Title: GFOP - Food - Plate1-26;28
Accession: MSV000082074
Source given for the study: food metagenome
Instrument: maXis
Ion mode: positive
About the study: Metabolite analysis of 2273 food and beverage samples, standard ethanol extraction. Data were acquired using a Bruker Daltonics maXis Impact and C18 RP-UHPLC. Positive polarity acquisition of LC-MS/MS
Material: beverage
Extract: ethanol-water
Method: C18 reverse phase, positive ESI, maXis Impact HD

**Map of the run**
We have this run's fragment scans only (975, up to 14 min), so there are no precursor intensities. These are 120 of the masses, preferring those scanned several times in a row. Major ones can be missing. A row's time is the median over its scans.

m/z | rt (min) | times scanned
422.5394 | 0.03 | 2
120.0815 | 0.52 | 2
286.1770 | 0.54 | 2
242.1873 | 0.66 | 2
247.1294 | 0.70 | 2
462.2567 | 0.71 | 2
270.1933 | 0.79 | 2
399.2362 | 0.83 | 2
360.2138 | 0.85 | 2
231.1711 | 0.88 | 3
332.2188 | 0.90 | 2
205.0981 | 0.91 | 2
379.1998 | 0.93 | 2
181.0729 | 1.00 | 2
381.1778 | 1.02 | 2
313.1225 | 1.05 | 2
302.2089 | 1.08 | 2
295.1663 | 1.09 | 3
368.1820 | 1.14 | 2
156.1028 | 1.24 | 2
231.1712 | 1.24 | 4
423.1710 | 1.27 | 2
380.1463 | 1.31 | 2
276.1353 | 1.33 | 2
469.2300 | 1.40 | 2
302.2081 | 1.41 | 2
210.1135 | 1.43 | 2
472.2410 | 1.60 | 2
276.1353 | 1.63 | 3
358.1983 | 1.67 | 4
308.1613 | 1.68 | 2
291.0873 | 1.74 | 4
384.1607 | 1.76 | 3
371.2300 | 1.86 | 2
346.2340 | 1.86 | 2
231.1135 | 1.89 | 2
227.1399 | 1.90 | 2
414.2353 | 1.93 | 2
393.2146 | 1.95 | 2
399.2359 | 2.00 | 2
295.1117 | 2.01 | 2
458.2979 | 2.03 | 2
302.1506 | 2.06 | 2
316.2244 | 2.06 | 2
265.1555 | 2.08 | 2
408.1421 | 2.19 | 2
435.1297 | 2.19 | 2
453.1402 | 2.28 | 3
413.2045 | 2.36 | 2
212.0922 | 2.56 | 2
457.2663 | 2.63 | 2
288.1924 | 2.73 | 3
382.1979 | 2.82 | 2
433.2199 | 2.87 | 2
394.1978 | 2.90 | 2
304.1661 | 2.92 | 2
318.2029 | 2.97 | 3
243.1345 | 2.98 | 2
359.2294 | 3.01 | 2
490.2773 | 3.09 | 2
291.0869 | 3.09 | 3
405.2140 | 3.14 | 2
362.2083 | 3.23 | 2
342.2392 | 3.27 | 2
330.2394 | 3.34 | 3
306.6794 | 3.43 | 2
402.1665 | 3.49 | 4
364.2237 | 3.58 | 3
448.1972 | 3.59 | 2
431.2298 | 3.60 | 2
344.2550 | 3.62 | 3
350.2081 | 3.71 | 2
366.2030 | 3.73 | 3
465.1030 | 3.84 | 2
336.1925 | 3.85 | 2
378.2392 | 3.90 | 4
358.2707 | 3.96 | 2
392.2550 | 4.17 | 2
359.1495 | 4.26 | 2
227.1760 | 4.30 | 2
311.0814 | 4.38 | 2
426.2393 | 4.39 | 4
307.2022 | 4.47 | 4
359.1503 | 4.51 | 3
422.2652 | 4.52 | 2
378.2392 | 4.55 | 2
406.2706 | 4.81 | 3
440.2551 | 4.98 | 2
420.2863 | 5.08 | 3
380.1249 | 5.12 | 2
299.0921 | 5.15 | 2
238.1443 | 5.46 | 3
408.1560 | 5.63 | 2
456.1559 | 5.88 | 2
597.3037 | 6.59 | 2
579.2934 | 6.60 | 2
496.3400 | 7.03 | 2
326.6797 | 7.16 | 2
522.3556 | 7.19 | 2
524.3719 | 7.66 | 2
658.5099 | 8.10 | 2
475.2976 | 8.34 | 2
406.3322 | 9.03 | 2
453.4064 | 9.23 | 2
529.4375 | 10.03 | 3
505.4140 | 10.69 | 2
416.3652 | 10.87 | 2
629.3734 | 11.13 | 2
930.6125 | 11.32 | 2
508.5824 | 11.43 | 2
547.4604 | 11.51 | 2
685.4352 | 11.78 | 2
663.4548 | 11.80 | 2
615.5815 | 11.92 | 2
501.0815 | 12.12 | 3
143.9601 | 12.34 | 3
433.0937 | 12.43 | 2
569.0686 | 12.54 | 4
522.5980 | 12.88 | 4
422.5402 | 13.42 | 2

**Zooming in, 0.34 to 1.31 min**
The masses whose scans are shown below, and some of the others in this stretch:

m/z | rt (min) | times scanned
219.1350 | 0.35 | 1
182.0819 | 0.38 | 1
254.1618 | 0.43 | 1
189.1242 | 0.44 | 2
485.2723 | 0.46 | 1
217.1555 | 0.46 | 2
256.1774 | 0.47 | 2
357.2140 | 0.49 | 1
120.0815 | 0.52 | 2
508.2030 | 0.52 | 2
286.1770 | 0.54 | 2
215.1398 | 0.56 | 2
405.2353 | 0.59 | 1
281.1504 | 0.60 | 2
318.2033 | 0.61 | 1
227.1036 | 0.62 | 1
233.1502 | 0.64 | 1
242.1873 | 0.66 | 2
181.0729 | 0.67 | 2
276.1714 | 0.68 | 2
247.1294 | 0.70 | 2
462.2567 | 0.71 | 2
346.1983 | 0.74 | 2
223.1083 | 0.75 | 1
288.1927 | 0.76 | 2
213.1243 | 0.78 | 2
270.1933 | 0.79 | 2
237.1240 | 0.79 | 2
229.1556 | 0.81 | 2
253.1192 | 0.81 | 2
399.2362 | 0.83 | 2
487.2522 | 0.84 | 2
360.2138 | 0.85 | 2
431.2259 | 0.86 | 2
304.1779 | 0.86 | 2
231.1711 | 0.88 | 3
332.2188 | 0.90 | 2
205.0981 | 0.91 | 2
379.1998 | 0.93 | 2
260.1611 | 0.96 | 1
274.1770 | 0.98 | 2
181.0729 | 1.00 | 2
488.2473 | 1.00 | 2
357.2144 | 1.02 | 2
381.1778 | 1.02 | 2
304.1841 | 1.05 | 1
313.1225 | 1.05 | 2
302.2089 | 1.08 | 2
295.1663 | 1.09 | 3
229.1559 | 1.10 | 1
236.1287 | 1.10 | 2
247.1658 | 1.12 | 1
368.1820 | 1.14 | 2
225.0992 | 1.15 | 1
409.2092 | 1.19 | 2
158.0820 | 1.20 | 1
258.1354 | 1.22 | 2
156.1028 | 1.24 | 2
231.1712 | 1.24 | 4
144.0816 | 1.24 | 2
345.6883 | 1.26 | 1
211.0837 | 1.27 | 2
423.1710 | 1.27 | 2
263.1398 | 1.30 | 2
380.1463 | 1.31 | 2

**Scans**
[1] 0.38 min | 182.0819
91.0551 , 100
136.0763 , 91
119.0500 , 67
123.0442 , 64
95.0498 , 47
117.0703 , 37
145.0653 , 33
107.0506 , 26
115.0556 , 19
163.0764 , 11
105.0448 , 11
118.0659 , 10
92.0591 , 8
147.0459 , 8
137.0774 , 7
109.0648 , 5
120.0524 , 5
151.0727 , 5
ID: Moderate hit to Tyrosine, NC(Cc1ccc(O)cc1)C(=O)O; C9H11NO3 as [M+H]+. The formula is firmer than the structure.
Peak assignments: 136.0763 C8H10NO+ (CH2O2 lost) | 123.0442 C7H7O2+ (C2H5NO lost) | 119.0500 C8H7O+ (CH5NO2 lost) | 118.0659 C8H8N+ (CH2O2 + H2O lost) | 109.0648 C7H9O+ (C2H3NO2 lost) | 107.0506 C7H7O+ (C2H5NO2 lost) | 95.0498 C6H7O+ (C3H5NO2 lost) | 91.0551 C7H7+ (C2H5NO3 lost)

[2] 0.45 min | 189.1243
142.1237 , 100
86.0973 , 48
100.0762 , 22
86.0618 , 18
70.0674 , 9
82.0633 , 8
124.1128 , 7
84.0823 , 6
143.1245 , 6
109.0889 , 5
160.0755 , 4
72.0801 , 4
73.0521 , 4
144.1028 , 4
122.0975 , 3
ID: Composition C8H17N2O3+; not identified further. A better scan would help confirm this.

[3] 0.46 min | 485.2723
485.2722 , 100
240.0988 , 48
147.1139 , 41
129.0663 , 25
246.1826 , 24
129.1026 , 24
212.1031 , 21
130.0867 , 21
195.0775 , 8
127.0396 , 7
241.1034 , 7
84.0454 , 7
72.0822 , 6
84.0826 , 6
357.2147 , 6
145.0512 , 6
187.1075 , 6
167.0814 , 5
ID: C21H37N6O7+; most likely C21H36N6O7 as [M+H]+. No structure assigned. Estimated probability 0.85. Class: Polypeptides.
Possible structures for C21H36N6O7 [M+H]+ (probability): CC(C)C(NC(=O)C(CCC(N)=O)NC(=O)C1CCC(=O)N1)C(=O)NC(CCCCN)C(=O)O (in silico): 16% | other: 84%
Peak assignments: 485.2722 C21H37N6O7+ precursor | 357.2147 C16H29N4O5+ (C5H8N2O2 lost) | 246.1826 C11H24N3O3+ | 240.0988 C10H14N3O4+ | 212.1031 C9H14N3O3+ | 195.0775 C9H11N2O3+ | 167.0814 C8H11N2O2+ | 147.1139 C6H15N2O2+ | 130.0867 C6H12NO2+ | 129.1026 C6H13N2O+ | 129.0663 C5H9N2O2+ | 127.0396 C6H7O3+ | 84.0454 C4H6NO+

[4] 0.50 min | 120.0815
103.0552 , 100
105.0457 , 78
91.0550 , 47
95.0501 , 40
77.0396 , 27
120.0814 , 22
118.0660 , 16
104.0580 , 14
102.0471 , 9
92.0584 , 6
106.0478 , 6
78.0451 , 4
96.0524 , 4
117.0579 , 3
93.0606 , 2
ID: Composition C8H10N+; not identified further. Estimated probability 1.00.
Peak assignments: 103.0552 C8H7+ (NH3 lost) | 91.0550 C7H7+ (CH3N lost) | 77.0396 C6H5+ (C2H5N lost)

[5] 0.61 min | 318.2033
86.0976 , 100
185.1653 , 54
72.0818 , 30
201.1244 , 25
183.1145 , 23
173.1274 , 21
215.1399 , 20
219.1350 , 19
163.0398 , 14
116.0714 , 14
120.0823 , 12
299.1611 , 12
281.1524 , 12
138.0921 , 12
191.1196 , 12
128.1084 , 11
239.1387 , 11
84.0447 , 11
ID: Tentative composition C14H28N3O5+. Estimated probability 0.58.
Possible structures for C14H27N3O5 [M+H]+ (probability): Leu-Val-Ser, CC(C)CC(N)C(=O)NC(C(=O)NC(CO)C(=O)O)C(C)C: 14% | Val-Leu-Ser, CC(C)CC(NC(=O)C(N)C(C)C)C(=O)NC(CO)C(=O)O: 7% | Leu-Ser-Val, CC(C)CC(N)C(=O)NC(CO)C(=O)NC(C(=O)O)C(C)C: 6% | Val-Ile-Ser, CCC(C)C(NC(=O)C(N)C(C)C)C(=O)NC(CO)C(=O)O: 6% | Ser-Ile-Val, CCC(C)C(NC(=O)C(N)CO)C(=O)NC(C(=O)O)C(C)C: 4% | other: 63%
Peak assignments: 239.1387 C12H19N2O3+ | 219.1350 C9H19N2O4+ (C5H9NO lost) | 215.1399 C10H19N2O3+ (C4H9NO2 lost) | 201.1244 C9H17N2O3+ (C5H11NO2 lost) | 191.1196 C11H15N2O+ | 185.1653 C10H21N2O+ (C4H7NO4 lost) | 183.1145 C9H15N2O2+ (C5H13NO3 lost) | 163.0398 C9H7O3+ | 138.0921 C8H12NO+ (C6H16N2O4 lost) | 128.1084 C7H14NO+ (C7H14N2O4 lost) | 116.0714 C5H10NO2+ | 86.0976 C5H12N+ | 84.0447 C4H6NO+ | 72.0818 C4H10N+

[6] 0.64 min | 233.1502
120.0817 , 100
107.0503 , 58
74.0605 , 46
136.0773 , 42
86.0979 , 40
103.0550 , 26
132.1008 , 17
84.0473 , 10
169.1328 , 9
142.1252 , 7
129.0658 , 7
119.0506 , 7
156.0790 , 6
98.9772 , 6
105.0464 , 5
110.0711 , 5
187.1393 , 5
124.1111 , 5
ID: C10H21N2O4+; most likely C10H20N2O4 as [M+H]+. No structure assigned. Estimated probability 0.83.
Peak assignments: 136.0773 C8H10NO+ | 129.0658 C5H9N2O2+ (C5H12O2 lost) | 119.0506 C8H7O+ | 107.0503 C7H7O+ | 103.0550 C8H7+ | 74.0605 C3H8NO+ (C7H13NO3 lost)

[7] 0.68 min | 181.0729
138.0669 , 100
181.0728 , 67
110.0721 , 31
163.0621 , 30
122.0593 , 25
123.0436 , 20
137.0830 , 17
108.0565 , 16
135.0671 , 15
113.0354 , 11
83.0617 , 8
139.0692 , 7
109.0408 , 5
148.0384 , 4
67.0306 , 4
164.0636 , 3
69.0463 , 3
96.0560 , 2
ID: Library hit: Theobromine; C7H8N4O2; [M+H]+; Cn1cnc2c1c(=O)[nH]c(=O)n2C. No standard was run, so an isomer is possible. Compound class: Imidazopyrimidines.
Peak assignments: 181.0728 C7H9N4O2+ precursor | 163.0621 C7H7N4O+ (H2O lost) | 138.0669 C6H8N3O+ (HNCO lost) | 137.0830 C6H9N4+ (CO2 lost) | 135.0671 C6H7N4+ (CH2O2 lost) | 123.0436 C5H5N3O+• | 122.0593 C5H6N4+• | 113.0354 C4H5N2O2+ (C3H4N2 lost) | 110.0721 C5H8N3+ (C2HNO2 lost) | 109.0408 C5H5N2O+ (C2H4N2O lost) | 108.0565 C5H6N3+ (C2H3NO2 lost) | 83.0617 C4H7N2+ (C3H2N2O2 lost)

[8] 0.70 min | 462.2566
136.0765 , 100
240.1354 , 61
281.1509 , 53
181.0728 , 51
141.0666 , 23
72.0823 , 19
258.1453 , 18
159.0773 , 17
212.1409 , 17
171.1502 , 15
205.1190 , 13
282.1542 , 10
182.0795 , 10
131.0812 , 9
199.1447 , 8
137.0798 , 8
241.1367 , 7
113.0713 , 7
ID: Small ions: 159.0773 C6H11N2O3+, 141.0666 C6H9N2O2+, 131.0812 C5H11N2O2+, 113.0713 C5H9N2O+.

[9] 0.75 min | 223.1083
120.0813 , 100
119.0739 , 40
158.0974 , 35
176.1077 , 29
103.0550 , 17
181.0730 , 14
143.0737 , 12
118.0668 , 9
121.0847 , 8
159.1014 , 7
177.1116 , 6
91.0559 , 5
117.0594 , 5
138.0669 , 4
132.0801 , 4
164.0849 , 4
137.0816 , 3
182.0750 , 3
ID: C11H15N2O3+; most likely C11H14N2O3 as [M+H]+. No structure assigned. Estimated probability 0.72.
Peak assignments: 143.0737 C10H9N+• | 119.0739 C8H9N+• | 103.0550 C8H7+ (C3H8N2O3 lost)

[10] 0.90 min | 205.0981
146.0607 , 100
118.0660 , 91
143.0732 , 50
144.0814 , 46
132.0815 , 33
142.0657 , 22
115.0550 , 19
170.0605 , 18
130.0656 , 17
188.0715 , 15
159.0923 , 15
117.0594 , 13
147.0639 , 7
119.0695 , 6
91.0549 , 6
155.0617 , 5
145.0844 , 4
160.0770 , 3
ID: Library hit: Tryptophan; C11H12N2O2; [M+H]+; NC(Cc1c[nH]c2ccccc12)C(=O)O. Stereochemistry is not determined. (Organoheterocyclic compounds > Indoles and derivatives).
Peak assignments: 188.0715 C11H10NO2+ (NH3 lost) | 170.0605 C11H8NO+ (H2O + NH3 lost) | 159.0923 C10H11N2+ tryptophan immonium | 146.0607 C9H8NO+ (C2H5NO lost) | 144.0814 C10H10N+ (CH3NO2 lost) | 143.0732 C10H9N+• | 142.0657 C10H8N+ (CH5NO2 lost) | 132.0815 C9H10N+ from *Cc1c[nH]c2ccccc12 | 130.0656 C9H8N+ indolylmethyl (quinolinium) | 118.0660 C8H8N+ from *c1c[nH]c2ccccc12 | 115.0550 C9H7+ (C2H6N2O2 lost) | 91.0549 C7H7+ (C4H6N2O2 lost)

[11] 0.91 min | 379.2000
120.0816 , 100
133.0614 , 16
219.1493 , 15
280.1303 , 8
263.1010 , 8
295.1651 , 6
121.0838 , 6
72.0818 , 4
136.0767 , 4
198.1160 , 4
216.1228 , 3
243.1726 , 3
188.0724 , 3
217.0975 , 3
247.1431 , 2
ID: [M+H]+ of C18H26N4O5; a weak lead is Val-Phe-Asn, CC(C)C(N)C(=O)NC(Cc1ccccc1)C(=O)NC(CC(N)=O)C(=O)O or something close to it. Estimated probability 0.61. Class: Polypeptides.
Peak assignments: 295.1651 C15H23N2O4+ (C3H4N2O lost) | 280.1303 C13H18N3O4+ (C5H9NO lost) | 219.1493 C13H19N2O+ (C5H8N2O4 lost) | 136.0767 C8H10NO+ | 133.0614 C4H9N2O3+ | 72.0818 C4H10N+

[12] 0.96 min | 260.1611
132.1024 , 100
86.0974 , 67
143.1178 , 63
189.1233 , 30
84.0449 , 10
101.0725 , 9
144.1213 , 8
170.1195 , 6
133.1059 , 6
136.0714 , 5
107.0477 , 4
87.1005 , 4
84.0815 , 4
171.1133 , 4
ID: C11H22N3O4+; most likely C11H21N3O4 as [M+H]+. No structure assigned. Estimated probability 0.97. Class: Polypeptides.
Possible structures for C11H21N3O4 [M+H]+ (probability): Ala-Gly-Leu, CC(C)CC(NC(=O)CNC(=O)C(C)N)C(=O)O: 45% | Ala-Gly-Ile, CCC(C)C(NC(=O)CNC(=O)C(C)N)C(=O)O: 7% | other: 48%
Peak assignments: 189.1233 C8H17N2O3+ (C3H5NO lost) | 143.1178 C7H15N2O+ (C4H7NO3 lost) | 136.0714 C3H10N3O3+ (C8H12O lost) | 132.1024 C6H14NO2+ (C5H8N2O2 lost) | 86.0974 C5H12N+ (C6H10N2O4 lost) | 84.0815 C5H10N+ (C6H12N2O4 lost) | 84.0449 C4H6NO+ (C7H16N2O3 lost)

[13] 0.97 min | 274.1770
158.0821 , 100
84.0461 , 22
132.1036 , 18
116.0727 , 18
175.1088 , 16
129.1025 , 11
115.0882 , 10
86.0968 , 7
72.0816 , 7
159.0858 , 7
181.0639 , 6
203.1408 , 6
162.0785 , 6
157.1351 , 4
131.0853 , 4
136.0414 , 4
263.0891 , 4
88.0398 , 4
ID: C12H24N3O4+; most likely C12H23N3O4 as [M+H]+. No structure assigned. Estimated probability 0.92.
Peak assignments: 203.1408 C9H19N2O3+ (C3H5NO lost) | 175.1088 C7H15N2O3+ (C5H9NO lost) | 158.0821 C7H12NO3+ (C5H12N2O lost) | 157.1351 C8H17N2O+ (C4H7NO3 lost) | 131.0853 C10H11+ | 129.1025 C6H13N2O+ (C6H11NO3 lost) | 86.0968 C5H12N+ (C7H12N2O4 lost) | 72.0816 C4H10N+

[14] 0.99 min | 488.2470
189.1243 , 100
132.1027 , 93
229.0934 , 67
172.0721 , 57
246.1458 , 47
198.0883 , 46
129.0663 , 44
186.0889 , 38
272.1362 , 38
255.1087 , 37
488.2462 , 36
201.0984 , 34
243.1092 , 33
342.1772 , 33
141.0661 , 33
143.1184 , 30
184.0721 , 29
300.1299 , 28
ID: C19H34N7O8+; most likely C19H33N7O8 as [M+H]+. No structure assigned. Estimated probability 0.97.
Peak assignments: 488.2462 C19H34N7O8+ precursor | 342.1772 C14H24N5O5+ (C5H10N2O3 lost) | 300.1299 C11H18N5O5+ (C8H16N2O3 lost) | 201.0984 C7H13N4O3+ | 198.0883 C8H12N3O3+ | 189.1243 C8H17N2O3+ | 186.0889 C7H12N3O3+ | 172.0721 C6H10N3O3+ | 143.1184 C7H15N2O+ | 141.0661 C6H9N2O2+ | 132.1027 C6H14NO2+ | 129.0663 C5H9N2O2+

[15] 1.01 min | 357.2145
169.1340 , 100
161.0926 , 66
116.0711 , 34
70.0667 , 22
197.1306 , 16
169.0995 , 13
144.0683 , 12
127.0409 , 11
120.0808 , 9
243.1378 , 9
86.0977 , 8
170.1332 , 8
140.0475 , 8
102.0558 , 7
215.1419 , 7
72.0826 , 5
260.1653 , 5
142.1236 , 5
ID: C16H29N4O5+; most likely C16H28N4O5 as [M+H]+. No structure assigned. Estimated probability 0.81.
Possible structures for C16H28N4O5 [M+H]+ (probability): CC(C)C(NC(=O)C1CCCN1)C(=O)NC(CCCC(N)=O)C(=O)O (in silico): 13% | other: 87%
Peak assignments: 197.1306 C10H17N2O2+ (C6H12N2O3 lost) | 169.1340 C9H17N2O+ (C7H12N2O4 lost) | 161.0926 C6H13N2O3+ (C10H16N2O2 lost) | 144.0683 C9H8N2+• | 142.1236 C8H16NO+ | 116.0711 C5H10NO2+ | 102.0558 C4H8NO2+ | 86.0977 C5H12N+

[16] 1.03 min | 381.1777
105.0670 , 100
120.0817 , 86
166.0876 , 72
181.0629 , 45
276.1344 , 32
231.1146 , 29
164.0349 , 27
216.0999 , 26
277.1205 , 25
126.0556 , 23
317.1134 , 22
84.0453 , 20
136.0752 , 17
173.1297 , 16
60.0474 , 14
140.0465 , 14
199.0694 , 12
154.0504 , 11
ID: [M+H]+ of C17H24N4O6; a weak lead is Ser-Gln-Phe, NC(=O)CCC(NC(=O)C(N)CO)C(=O)NC(Cc1ccccc1)C(=O)O or something close to it. Estimated probability 0.66. Class: Polypeptides.
Peak assignments: 317.1134 C16H17N2O5+ | 277.1205 C14H17N2O4+ (C3H8N2O2 lost) | 276.1344 C14H18N3O3+ (C3H7NO3 lost) | 231.1146 C13H15N2O2+ (C4H10N2O4 lost) | 216.0999 C8H14N3O4+ (C9H11NO2 lost) | 173.1297 C8H17N2O2+ | 166.0876 C9H12NO2+ | 164.0349 C8H6NO3+ | 154.0504 C7H8NO3+ | 140.0465 C5H6N3O2+ | 136.0752 C6H8N4+• | 126.0556 C6H8NO2+ | 105.0670 C3H9N2O2+ | 84.0453 C4H6NO+

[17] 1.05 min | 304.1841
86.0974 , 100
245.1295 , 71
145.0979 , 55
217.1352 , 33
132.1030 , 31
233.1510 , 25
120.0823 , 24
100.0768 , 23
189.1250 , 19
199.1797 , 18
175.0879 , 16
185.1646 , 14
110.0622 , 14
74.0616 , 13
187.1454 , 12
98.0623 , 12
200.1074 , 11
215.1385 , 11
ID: Small ions: 132.1030 C6H14NO2+, 100.0768 C5H10NO+, 86.0974 C5H12N+. Commonly read as 86.0974 (leucine or isoleucine immonium), though other structures fit.

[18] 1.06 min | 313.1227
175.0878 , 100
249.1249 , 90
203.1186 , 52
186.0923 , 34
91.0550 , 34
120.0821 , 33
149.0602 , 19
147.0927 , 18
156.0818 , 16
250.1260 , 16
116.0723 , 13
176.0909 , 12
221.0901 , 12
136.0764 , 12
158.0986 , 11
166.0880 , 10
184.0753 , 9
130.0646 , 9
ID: C14H21N2O4S+; most likely C14H20N2O4S as [M+H]+. No structure assigned. Estimated probability 0.92. Class: Carboxylic acids and derivatives.
Possible structures for C14H20N2O4S [M+H]+ (probability): CS(=O)CCC(N)C(=O)NC(Cc1ccccc1)C(=O)O (in silico): 22% | other: 78%
Peak assignments: 249.1249 C13H17N2O3+ (CH4OS lost) | 203.1186 C12H15N2O+ (C2H6O3S lost) | 186.0923 C12H12NO+ | 175.0878 C10H11N2O+ (C4H10O3S lost) | 166.0880 C9H12NO2+ (C5H9NO2S lost) | 156.0818 C11H10N+ | 149.0602 C9H9O2+ (C5H12N2O2S lost) | 147.0927 C9H11N2+ (C5H10O4S lost) | 136.0764 C8H10NO+ (C6H11NO3S lost) | 91.0550 C7H7+

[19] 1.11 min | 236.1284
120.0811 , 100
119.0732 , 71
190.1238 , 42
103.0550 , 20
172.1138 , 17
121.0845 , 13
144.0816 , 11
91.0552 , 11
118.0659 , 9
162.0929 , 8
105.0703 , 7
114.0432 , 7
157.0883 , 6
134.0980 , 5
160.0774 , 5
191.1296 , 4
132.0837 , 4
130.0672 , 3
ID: C13H18NO3+; most likely C13H17NO3 as [M+H]+. No structure assigned. Estimated probability 0.94. Class: Carboxylic acids and derivatives.
Peak assignments: 190.1238 C12H16NO+ (CH2O2 lost) | 172.1138 C12H14N+ (CH2O2 + H2O lost) | 162.0929 C10H12NO+ (C3H6O2 lost) | 160.0774 C10H10NO+ (C3H8O2 lost) | 144.0816 C10H10N+ (C3H8O3 lost) | 134.0980 C9H12N+ (C4H6O3 lost) | 119.0732 C8H9N+• | 118.0659 C8H8N+ (C5H10O3 lost) | 105.0703 C8H9+ (C5H9NO3 lost) | 103.0550 C8H7+ (C5H11NO3 lost) | 91.0552 C7H7+ (C6H11NO3 lost)

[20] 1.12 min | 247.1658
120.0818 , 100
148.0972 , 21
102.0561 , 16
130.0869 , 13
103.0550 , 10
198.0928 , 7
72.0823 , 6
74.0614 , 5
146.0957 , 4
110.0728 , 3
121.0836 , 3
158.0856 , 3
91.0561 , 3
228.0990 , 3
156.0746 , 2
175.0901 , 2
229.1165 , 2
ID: Tentative composition C11H23N2O4+. Estimated probability 0.79. Class: Carboxylic acids and derivatives.
Peak assignments: 148.0972 C6H14NO3+ (C5H9NO lost) | 130.0869 C6H12NO2+ (C5H11NO2 lost) | 103.0550 C8H7+ | 102.0561 C4H8NO2+ (C7H15NO2 lost) | 74.0614 C3H8NO+ (C8H15NO3 lost)

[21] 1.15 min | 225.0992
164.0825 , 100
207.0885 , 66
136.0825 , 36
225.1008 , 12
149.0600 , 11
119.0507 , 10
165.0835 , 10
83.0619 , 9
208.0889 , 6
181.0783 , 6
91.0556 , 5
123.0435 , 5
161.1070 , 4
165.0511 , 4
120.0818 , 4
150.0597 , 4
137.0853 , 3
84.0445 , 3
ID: Tentative composition C9H13N4O3+. Estimated probability 0.77.
Peak assignments: 225.1008 C9H13N4O3+ precursor | 207.0885 C9H11N4O2+ (H2O lost) | 164.0825 C8H10N3O+ (CH3NO2 lost) | 91.0556 C7H7+ (C2H6N4O3 lost)

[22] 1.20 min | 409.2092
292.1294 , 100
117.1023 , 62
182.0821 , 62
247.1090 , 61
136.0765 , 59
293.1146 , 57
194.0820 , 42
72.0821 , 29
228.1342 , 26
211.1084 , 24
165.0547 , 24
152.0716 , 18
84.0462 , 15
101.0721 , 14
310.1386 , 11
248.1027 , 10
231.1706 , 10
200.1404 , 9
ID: [M+H]+ of C19H28N4O6; a weak lead is Val-Gln-Tyr, CC(C)C(N)C(=O)NC(CCC(N)=O)C(=O)NC(Cc1ccc(O)cc1)C(=O)O or something close to it. Estimated probability 0.52.
Possible structures for C19H28N4O6 [M+H]+ (probability): Val-Gln-Tyr, CC(C)C(N)C(=O)NC(CCC(N)=O)C(=O)NC(Cc1ccc(O)cc1)C(=O)O: 39% | other: 61%
Peak assignments: 293.1146 C14H17N2O5+ (C5H12N2O lost) | 292.1294 C14H18N3O4+ (C5H11NO2 lost) | 248.1027 C12H14N3O3+ (C7H15NO3 lost) | 247.1090 C13H15N2O3+ (C6H14N2O3 lost) | 231.1706 C11H23N2O3+ (C8H6N2O3 lost) | 228.1342 C10H18N3O3+ (C9H11NO3 lost) | 211.1084 C10H15N2O3+ (C9H14N2O3 lost) | 200.1404 C9H18N3O2+ | 194.0820 C10H12NO3+ | 182.0821 C9H12NO3+ | 165.0547 C9H9O3+ | 152.0716 C8H10NO2+ | 136.0765 C8H10NO+ | 117.1023 C5H13N2O+ | 101.0721 C4H9N2O+ | 72.0821 C4H10N+

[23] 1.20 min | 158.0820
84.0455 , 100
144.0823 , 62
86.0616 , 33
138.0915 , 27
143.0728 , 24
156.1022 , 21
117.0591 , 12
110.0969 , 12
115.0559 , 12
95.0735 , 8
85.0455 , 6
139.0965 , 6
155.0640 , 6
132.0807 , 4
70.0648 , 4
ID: Composition C7H12NO3+; not identified further. Some main peaks are unassigned, so the spectrum may be mixed.

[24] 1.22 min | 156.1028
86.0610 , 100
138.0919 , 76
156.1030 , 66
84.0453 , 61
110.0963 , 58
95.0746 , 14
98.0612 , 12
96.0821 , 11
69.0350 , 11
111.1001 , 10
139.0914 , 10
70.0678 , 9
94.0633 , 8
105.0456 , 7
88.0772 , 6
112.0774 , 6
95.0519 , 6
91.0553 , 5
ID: C8H14NO2+; most likely C8H13NO2 as [M+H]+. No structure assigned. Estimated probability 0.79.
Peak assignments: 156.1030 C8H14NO2+ precursor | 138.0919 C8H12NO+ (H2O lost) | 110.0963 C7H12N+ (CH2O2 lost) | 98.0612 C5H8NO+ (C3H6O lost) | 96.0821 C6H10N+ (C2H4O2 lost) | 91.0553 C7H7+ | 86.0610 C4H8NO+ (C4H6O lost) | 84.0453 C4H6NO+ (C4H8O lost)

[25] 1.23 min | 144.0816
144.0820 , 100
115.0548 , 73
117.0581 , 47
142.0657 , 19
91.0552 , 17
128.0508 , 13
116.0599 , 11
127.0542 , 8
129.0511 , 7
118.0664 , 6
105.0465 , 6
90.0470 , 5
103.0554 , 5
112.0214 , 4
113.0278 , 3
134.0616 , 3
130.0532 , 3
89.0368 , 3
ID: Composition C10H10N+; not identified further. Estimated probability 1.00. Class: Indoles and derivatives.
Peak assignments: 144.0820 C10H10N+ precursor | 128.0508 C9H6N+ (CH4 lost) | 127.0542 C10H7+ (NH3 lost) | 118.0664 C8H8N+ (C2H2 lost) | 117.0581 C8H7N+• | 115.0548 C9H7+ (CH3N lost) | 103.0554 C8H7+ (C2H3N lost) | 91.0552 C7H7+ (C3H3N lost)

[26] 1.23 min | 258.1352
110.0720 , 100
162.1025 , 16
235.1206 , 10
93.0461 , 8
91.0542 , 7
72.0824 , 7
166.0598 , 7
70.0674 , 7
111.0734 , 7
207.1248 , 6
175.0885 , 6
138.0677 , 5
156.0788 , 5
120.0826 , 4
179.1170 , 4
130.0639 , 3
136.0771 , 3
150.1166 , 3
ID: Ranked ion formulas (unconfirmed): C13H16N5O+, score 0.52. Top candidate: [M+H]+ of C13H15N5O. Assuming C13H16N5O+: peaks explained: 175.0885 C10H11N2O+, 162.1025 C9H12N3+, 138.0677 C6H8N3O+, 110.0720 C5H8N3+, 93.0461 C5H5N2+, 91.0542 C7H7+.

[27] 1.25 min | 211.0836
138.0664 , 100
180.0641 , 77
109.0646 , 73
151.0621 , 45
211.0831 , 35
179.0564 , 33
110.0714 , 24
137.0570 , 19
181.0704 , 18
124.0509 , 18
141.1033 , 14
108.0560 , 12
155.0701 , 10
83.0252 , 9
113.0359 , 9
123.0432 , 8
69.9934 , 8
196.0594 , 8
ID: C8H11N4O3+; most likely C8H10N4O3 as [M+H]+. No structure assigned. Estimated probability 0.99. Class: Imidazopyrimidines.
Possible structures for C8H10N4O3 [M+H]+ (probability): COn1c(=O)c2c(ncn2C)n(C)c1=O (in silico): 17% | 1-methoxy-3,8-dimethyl-7H-purine-2,6-dione, COn1c(=O)c2[nH]c(C)nc2n(C)c1=O: 4% | 6-methoxy-1,4-dimethylpyrazolo[4,5-d]pyrimidine-5,7-dione, COn1c(=O)c2c(cnn2C)n(C)c1=O: 4% | 6-methoxy-2,4-dimethylpyrazolo[4,3-d]pyrimidine-5,7-dione, COn1c(=O)c2nn(C)cc2n(C)c1=O: 3% | other: 72%
Peak assignments: 211.0831 C8H11N4O3+ precursor | 180.0641 C7H8N4O2+• | 179.0564 C7H7N4O2+ (CH4O lost) | 151.0621 C6H7N4O+ (C2H4O2 lost) | 138.0664 C6H8N3O+ (C2H3NO2 lost) | 124.0509 C5H6N3O+ (C3H5NO2 lost) | 113.0359 C4H5N2O2+ (C4H6N2O lost) | 110.0714 C5H8N3+ (C3H3NO3 lost) | 108.0560 C5H6N3+ (C3H5NO3 lost) | 83.0252 C3H3N2O+ (C5H8N2O2 lost) | 69.9934 C2NO2+ (C6H11N3O lost)

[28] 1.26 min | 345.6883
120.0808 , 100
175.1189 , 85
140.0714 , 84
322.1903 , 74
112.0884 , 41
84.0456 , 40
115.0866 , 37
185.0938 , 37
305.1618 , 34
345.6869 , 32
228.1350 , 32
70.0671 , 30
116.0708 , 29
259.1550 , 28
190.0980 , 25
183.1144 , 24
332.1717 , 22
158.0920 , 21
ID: Small ions: 116.0708 C5H10NO2+, 115.0866 C5H11N2O+, 84.0456 C4H6NO+. Commonly read as 84.0456 (glutamate or glutamine fragment), though other structures fit.

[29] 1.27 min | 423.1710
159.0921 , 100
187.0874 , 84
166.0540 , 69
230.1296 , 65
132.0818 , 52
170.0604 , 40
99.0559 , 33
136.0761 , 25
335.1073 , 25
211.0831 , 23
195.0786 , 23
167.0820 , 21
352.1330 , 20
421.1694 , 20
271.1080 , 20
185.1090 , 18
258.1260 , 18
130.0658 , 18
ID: C19H27N4O5S+; most likely C19H26N4O5S as [M+H]+. No structure assigned. Estimated probability 0.91. Class: Polypeptides.
Possible structures for C19H26N4O5S [M+H]+ (probability): CC(N)C(=O)NC(Cc1c[nH]c2ccccc12)C(=O)NC(CCS(C)=O)C(=O)O (in silico): 22% | other: 78%
Peak assignments: 352.1330 C16H22N3O4S+ (C3H5NO lost) | 335.1073 C16H19N2O4S+ (C3H8N2O lost) | 258.1260 C14H16N3O2+ (C5H11NO3S lost) | 230.1296 C13H16N3O+ (C6H11NO4S lost) | 211.0831 C8H11N4O3+ | 187.0874 C11H11N2O+ | 185.1090 C12H13N2+ | 167.0820 C8H11N2O2+ | 166.0540 C5H12NO3S+ | 159.0921 C10H11N2+ | 136.0761 C8H10NO+ | 132.0818 C9H10N+ | 130.0658 C9H8N+ | 99.0559 C4H7N2O+

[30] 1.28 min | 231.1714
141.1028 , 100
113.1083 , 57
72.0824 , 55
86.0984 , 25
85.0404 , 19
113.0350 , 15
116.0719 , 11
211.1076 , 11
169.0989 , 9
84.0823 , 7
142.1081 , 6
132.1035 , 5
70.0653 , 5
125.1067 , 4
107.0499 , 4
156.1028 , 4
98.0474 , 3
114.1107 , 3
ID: C11H23N2O3+; most likely C11H22N2O3 as [M+H]+. No structure assigned. Estimated probability 0.95. Class: Carboxylic acids and derivatives.
Peak assignments: 169.0989 C8H13N2O2+ | 141.1028 C7H13N2O+ (C4H10O2 lost) | 132.1035 C6H14NO2+ (C5H9NO lost) | 116.0719 C5H10NO2+ (C6H13NO lost) | 113.1083 C6H13N2+ (C5H10O3 lost) | 113.0350 C4H5N2O2+ | 85.0404 C3H5N2O+ (C8H18O2 lost) | 70.0653 C4H8N+ (C7H15NO3 lost)

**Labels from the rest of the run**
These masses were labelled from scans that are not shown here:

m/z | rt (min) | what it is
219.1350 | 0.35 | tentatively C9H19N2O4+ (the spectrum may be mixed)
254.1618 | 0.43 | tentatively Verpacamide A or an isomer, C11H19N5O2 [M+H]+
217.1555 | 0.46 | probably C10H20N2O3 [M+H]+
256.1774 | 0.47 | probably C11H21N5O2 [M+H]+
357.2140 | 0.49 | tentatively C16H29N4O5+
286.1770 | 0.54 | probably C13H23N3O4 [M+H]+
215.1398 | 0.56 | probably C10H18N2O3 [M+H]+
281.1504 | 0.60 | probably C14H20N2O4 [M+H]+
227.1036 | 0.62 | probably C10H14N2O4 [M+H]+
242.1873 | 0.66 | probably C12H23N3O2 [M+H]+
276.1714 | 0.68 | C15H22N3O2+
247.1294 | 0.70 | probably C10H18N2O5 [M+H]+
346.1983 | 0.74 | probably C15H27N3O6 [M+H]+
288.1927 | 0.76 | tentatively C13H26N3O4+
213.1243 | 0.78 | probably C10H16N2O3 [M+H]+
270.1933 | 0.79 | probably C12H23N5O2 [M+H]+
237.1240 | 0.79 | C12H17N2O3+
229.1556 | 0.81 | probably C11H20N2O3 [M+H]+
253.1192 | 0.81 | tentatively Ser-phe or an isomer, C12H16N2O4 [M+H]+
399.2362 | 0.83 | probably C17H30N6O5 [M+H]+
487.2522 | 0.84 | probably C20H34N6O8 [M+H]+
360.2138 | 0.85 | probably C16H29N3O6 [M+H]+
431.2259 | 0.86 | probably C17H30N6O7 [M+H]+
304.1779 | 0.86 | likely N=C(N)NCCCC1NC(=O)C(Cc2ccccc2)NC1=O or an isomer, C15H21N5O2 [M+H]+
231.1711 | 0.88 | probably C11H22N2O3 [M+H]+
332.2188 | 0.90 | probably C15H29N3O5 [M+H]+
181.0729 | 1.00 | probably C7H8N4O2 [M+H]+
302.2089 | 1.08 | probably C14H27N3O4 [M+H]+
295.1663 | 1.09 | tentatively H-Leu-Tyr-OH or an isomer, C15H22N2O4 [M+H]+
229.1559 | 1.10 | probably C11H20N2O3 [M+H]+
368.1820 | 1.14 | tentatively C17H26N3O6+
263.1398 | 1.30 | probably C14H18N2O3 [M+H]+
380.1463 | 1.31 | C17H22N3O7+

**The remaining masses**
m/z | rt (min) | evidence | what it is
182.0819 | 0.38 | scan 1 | tentatively Tyrosine or an isomer, C9H11NO3 [M+H]+
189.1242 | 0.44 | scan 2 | probably C8H17N2O3+
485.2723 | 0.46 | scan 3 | probably C21H36N6O7 [M+H]+
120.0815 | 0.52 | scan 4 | C8H10N+
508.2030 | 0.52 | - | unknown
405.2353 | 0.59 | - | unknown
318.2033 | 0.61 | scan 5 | tentatively C14H28N3O5+
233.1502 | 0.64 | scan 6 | probably C10H20N2O4 [M+H]+
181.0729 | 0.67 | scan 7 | putatively Theobromine, C7H8N4O2 [M+H]+
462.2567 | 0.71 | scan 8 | unknown
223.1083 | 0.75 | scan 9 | probably C11H14N2O3 [M+H]+
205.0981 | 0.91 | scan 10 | putatively Tryptophan, C11H12N2O2 [M+H]+
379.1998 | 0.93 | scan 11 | tentatively Val-Phe-Asn or an isomer, C18H26N4O5 [M+H]+
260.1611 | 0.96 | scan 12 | probably C11H21N3O4 [M+H]+
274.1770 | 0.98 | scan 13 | probably C12H23N3O4 [M+H]+
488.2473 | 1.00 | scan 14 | probably C19H33N7O8 [M+H]+
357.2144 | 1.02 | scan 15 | probably C16H28N4O5 [M+H]+
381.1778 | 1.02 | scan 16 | tentatively Ser-Gln-Phe or an isomer, C17H24N4O6 [M+H]+
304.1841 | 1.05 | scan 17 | unknown
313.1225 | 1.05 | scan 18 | probably C14H20N2O4S [M+H]+
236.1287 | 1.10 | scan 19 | probably C13H17NO3 [M+H]+
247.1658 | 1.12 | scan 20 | tentatively C11H23N2O4+
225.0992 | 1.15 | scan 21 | tentatively C9H13N4O3+
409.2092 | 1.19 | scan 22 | tentatively Val-Gln-Tyr or an isomer, C19H28N4O6 [M+H]+
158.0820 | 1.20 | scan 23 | probably C7H12NO3+ (the spectrum may be mixed)
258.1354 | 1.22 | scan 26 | unknown
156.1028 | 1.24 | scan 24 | probably C8H13NO2 [M+H]+
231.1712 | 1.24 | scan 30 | probably C11H22N2O3 [M+H]+
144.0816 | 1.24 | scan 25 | C10H10N+
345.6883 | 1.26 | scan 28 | unknown
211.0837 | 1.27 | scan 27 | probably C8H10N4O3 [M+H]+
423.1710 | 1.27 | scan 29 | probably C19H26N4O5S [M+H]+